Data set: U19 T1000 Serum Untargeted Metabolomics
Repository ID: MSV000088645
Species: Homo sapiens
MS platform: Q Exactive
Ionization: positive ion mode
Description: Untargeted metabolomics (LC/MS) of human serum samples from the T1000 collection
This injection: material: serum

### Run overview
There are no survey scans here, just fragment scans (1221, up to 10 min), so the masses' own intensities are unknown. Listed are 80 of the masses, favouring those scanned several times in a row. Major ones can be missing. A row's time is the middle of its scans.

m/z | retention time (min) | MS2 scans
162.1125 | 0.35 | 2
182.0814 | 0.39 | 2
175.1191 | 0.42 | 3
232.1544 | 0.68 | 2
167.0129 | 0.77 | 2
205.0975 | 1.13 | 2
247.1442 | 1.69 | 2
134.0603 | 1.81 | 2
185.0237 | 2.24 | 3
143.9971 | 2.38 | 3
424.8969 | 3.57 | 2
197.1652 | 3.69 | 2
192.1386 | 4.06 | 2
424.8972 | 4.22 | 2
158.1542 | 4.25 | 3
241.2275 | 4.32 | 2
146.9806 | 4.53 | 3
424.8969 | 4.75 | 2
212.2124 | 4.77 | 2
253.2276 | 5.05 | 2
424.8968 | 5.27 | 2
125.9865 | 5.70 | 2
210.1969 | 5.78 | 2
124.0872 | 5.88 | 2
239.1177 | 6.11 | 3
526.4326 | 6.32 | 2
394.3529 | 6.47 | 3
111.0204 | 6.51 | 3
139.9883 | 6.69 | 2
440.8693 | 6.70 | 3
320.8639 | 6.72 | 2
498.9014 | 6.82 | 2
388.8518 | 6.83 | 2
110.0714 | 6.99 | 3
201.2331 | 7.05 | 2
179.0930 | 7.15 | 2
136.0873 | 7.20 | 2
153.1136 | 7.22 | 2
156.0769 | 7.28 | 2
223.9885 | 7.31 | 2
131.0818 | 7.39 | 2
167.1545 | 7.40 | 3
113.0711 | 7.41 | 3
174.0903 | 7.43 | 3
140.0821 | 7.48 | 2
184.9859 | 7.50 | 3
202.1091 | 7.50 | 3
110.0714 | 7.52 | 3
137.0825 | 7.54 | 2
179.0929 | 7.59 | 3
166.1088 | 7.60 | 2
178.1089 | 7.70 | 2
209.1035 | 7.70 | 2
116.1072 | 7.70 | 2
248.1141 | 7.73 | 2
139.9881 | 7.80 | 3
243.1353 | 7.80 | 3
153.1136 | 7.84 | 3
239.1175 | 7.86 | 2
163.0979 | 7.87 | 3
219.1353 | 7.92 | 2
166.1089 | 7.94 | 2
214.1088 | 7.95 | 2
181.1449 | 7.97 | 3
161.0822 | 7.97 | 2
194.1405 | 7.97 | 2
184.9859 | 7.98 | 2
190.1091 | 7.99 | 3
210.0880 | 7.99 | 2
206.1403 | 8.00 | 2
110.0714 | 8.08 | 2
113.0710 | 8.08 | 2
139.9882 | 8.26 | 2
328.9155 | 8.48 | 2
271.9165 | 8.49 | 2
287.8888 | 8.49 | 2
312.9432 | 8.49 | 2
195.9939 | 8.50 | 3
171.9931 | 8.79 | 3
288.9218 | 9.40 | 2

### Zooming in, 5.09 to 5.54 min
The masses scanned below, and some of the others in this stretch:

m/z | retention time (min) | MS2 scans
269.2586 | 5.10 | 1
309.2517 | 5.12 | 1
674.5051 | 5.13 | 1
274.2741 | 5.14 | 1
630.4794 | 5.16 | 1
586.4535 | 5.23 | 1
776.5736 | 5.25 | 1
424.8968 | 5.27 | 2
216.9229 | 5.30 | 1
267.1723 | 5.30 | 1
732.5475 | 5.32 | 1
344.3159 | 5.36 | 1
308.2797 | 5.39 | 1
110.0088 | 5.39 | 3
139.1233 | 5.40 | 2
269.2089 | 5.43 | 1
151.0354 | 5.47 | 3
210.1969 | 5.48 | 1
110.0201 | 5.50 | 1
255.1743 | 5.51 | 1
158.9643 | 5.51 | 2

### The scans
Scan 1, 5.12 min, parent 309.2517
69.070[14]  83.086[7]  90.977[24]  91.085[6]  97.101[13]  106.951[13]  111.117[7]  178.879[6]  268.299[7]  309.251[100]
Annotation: Best ion formula, uncertain: C16H34N2NaO2+. This ion alone may not settle the call.

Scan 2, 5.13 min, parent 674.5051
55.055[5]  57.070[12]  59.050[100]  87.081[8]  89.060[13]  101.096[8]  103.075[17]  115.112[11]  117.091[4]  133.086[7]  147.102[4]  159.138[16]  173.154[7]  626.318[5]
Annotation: Ion C33H72NO12+, likely [M+NH4]+ of C33H68O12; structure open. (p = 0.88).
Peak formulas, by exact mass:
  173.154: C10H21O2+
  159.138: C9H19O2+
  133.086: C6H13O3+
  117.091: C6H13O2+
  115.112: C7H15O+
  103.075: C5H11O2+
  101.096: C6H13O+
  89.060: C4H9O2+
  87.081: C5H11O+
  59.050: C3H7O+
  57.070: C4H9+
  55.055: C4H7+

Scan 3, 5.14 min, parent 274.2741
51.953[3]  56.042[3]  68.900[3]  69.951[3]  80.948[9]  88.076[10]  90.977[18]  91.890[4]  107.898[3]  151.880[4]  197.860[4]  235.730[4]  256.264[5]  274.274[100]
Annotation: Best ion formula, uncertain: C16H36NO2+.

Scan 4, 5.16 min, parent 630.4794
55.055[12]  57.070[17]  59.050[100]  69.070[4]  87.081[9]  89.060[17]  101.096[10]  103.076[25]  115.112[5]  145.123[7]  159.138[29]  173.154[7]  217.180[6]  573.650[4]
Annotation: Ion C31H68NO11+, likely [M+NH4]+ of C31H64O11; structure open. (p = 0.94).
Peak formulas, by exact mass:
  217.180: C12H25O3+
  173.154: C10H21O2+
  159.138: C9H19O2+
  145.123: C8H17O2+
  115.112: C7H15O+
  103.076: C5H11O2+
  101.096: C6H13O+
  89.060: C4H9O2+
  87.081: C5H11O+
  69.070: C5H9+
  59.050: C3H7O+
  57.070: C4H9+
  55.055: C4H7+

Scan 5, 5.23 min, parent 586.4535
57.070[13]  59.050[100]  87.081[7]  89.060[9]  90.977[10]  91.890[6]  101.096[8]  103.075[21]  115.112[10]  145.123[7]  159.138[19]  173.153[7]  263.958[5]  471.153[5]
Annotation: Ion C29H64NO10+, likely [M+NH4]+ of C29H60O10; structure open. (p = 0.88). Likely class: Organooxygen compounds.
Peak formulas, by exact mass:
  173.153: C10H21O2+
  159.138: C9H19O2+
  145.123: C8H17O2+
  115.112: C7H15O+
  103.075: C5H11O2+
  101.096: C6H13O+
  89.060: C4H9O2+
  87.081: C5H11O+
  59.050: C3H7O+
  57.070: C4H9+

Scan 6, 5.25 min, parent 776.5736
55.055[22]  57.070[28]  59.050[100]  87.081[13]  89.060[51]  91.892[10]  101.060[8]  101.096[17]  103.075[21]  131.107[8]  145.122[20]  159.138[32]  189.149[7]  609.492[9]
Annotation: Ion C38H82NO14+, likely [M+NH4]+ of C38H78O14; structure open. (p = 0.77).
Peak formulas, by exact mass:
  609.492: C33H69O9+
  189.149: C10H21O3+
  159.138: C9H19O2+
  145.122: C8H17O2+
  131.107: C7H15O2+
  103.075: C5H11O2+
  101.096: C6H13O+
  101.060: C5H9O2+
  89.060: C4H9O2+
  87.081: C5H11O+
  59.050: C3H7O+
  57.070: C4H9+
  55.055: C4H7+

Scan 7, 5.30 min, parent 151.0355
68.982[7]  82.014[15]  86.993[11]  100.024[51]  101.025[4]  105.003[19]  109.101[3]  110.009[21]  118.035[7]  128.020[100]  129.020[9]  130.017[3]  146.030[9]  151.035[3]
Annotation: Reads as magnesium adduct ion (MgC5H7N2O2+). (p = 0.79)

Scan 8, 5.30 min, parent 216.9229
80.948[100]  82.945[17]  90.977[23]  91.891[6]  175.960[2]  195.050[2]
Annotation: Reads as salt cluster ion (C2O2ClF3Na3+). (p = 0.97)

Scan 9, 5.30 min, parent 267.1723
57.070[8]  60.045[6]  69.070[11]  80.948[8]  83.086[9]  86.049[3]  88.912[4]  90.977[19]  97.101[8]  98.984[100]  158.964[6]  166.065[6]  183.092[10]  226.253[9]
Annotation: [M+H]+ of C12H27O4P; best candidate, uncertain: Tributyl phosphate, CCCCOP(=O)(OCCCC)OCCCC. (p = 0.61). Likely class: Organic phosphoric acids and derivatives.
Peak formulas, by exact mass:
  98.984: H4O4P+
  97.101: C7H13+
  83.086: C6H11+
  69.070: C5H9+
  57.070: C4H9+
Possible structures for C12H27O4P [M+H]+ (probability):
  Tributyl phosphate, CCCCOP(=O)(OCCCC)OCCCC (0.61)
  Triisobutyl phosphate, CC(C)COP(=O)(OCC(C)C)OCC(C)C (0.06)
  something else (0.33)

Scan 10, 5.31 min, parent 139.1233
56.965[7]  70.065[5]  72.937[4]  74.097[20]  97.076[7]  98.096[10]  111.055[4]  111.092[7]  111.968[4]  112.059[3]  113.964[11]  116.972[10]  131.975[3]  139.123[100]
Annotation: Best ion formula, uncertain: C8H15N2+. This scan alone may not settle the call. (p = 0.81).
Peak formulas, by exact mass:
  139.123: C8H15N2+ precursor
  111.092: C6H11N2+ (loss of C2H4)
  98.096: C6H12N+ (loss of C2H3N)
  97.076: C5H9N2+ (loss of C3H6)
  74.097: C4H12N+ (loss of C4H3N)
  70.065: C4H8N+ (loss of C4H7N)

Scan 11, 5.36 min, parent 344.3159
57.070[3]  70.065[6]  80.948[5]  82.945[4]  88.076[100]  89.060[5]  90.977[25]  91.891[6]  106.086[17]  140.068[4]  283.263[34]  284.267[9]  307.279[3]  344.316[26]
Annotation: Tentatively N,N-bis(2-hydroxyethyl)hexadecanamide, CCCCCCCCCCCCCCCC(=O)N(CCO)CCO or a related isomer (C20H41NO3, [M+H]+). (p = 0.57).
Peak formulas, by exact mass:
  344.316: C20H42NO3+ precursor
  283.263: C18H35O2+ (loss of C2H7NO)
  106.086: C4H12NO2+
  88.076: C4H10NO+
  70.065: C4H8N+

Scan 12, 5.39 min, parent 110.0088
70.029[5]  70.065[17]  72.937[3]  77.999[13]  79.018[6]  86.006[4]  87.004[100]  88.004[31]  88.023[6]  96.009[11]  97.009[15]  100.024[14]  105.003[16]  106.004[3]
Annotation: Reads as magnesium adduct ion (MgC3H4NO2+). (p = 0.94)

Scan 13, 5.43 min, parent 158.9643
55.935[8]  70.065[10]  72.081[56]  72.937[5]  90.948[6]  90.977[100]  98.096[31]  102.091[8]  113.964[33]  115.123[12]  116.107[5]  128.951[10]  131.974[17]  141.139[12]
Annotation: Likely salt cluster ion. This scan alone may not settle the call. (p = 0.78)

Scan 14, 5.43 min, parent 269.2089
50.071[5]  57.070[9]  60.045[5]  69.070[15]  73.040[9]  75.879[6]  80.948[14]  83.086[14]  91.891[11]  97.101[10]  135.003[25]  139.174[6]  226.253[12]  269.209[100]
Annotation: Ion formula C14H30NaO3+; adduct and structure open. This ion alone may not settle the call.

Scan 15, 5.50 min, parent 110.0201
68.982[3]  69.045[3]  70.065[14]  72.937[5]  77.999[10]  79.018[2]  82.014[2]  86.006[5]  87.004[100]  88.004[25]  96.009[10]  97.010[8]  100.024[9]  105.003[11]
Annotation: Likely inorganic or metal-containing ion. (p = 0.91)

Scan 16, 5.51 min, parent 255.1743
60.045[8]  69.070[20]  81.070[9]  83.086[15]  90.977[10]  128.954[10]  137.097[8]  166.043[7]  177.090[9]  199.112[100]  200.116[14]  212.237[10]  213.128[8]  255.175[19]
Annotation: Ion C18H23O+, likely [M+H]+ of C18H22O; structure open. (p = 0.73).
Peak formulas, by exact mass:
  255.175: C18H23O+ precursor
  213.128: C15H17O+ (loss of C3H6)
  199.112: C14H15O+ (loss of C4H8)
  137.097: C9H13O+
  83.086: C6H11+
  81.070: C6H9+
  69.070: C5H9+

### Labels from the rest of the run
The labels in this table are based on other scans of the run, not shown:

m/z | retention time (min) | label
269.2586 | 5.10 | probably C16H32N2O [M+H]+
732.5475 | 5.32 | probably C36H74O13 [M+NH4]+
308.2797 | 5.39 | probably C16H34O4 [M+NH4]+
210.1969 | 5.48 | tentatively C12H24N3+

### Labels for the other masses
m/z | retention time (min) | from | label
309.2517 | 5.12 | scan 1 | tentatively C16H34N2NaO2+
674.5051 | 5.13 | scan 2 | probably C33H68O12 [M+NH4]+
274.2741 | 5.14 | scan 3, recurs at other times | tentatively C16H36NO2+ (perhaps background, or a peak's tail)
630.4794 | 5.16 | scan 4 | probably C31H64O11 [M+NH4]+
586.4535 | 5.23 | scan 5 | probably C29H60O10 [M+NH4]+
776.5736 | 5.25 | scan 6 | probably C38H78O14 [M+NH4]+
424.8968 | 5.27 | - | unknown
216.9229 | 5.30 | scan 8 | probably a salt cluster ion
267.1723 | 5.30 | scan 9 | tentatively Tributyl phosphate, C12H27O4P [M+H]+, usually a lab contaminant
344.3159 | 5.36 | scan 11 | tentatively N,N-bis(2-hydroxyethyl)hexadecanamide or an isomer, C20H41NO3 [M+H]+, usually a lab contaminant
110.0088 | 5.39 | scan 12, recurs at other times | probably a magnesium adduct ion (perhaps background, or a peak's tail)
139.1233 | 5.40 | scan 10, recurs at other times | tentatively C8H15N2+ (perhaps background, or a peak's tail)
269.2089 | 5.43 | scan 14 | probably C14H30NaO3+
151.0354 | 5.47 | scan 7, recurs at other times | probably a magnesium adduct ion (perhaps background, or a peak's tail)
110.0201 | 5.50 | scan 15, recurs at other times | probably an inorganic or metal-containing ion (perhaps background, or a peak's tail)
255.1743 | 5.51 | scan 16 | probably C18H22O [M+H]+
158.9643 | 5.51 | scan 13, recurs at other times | probably a salt cluster ion (perhaps background, or a peak's tail)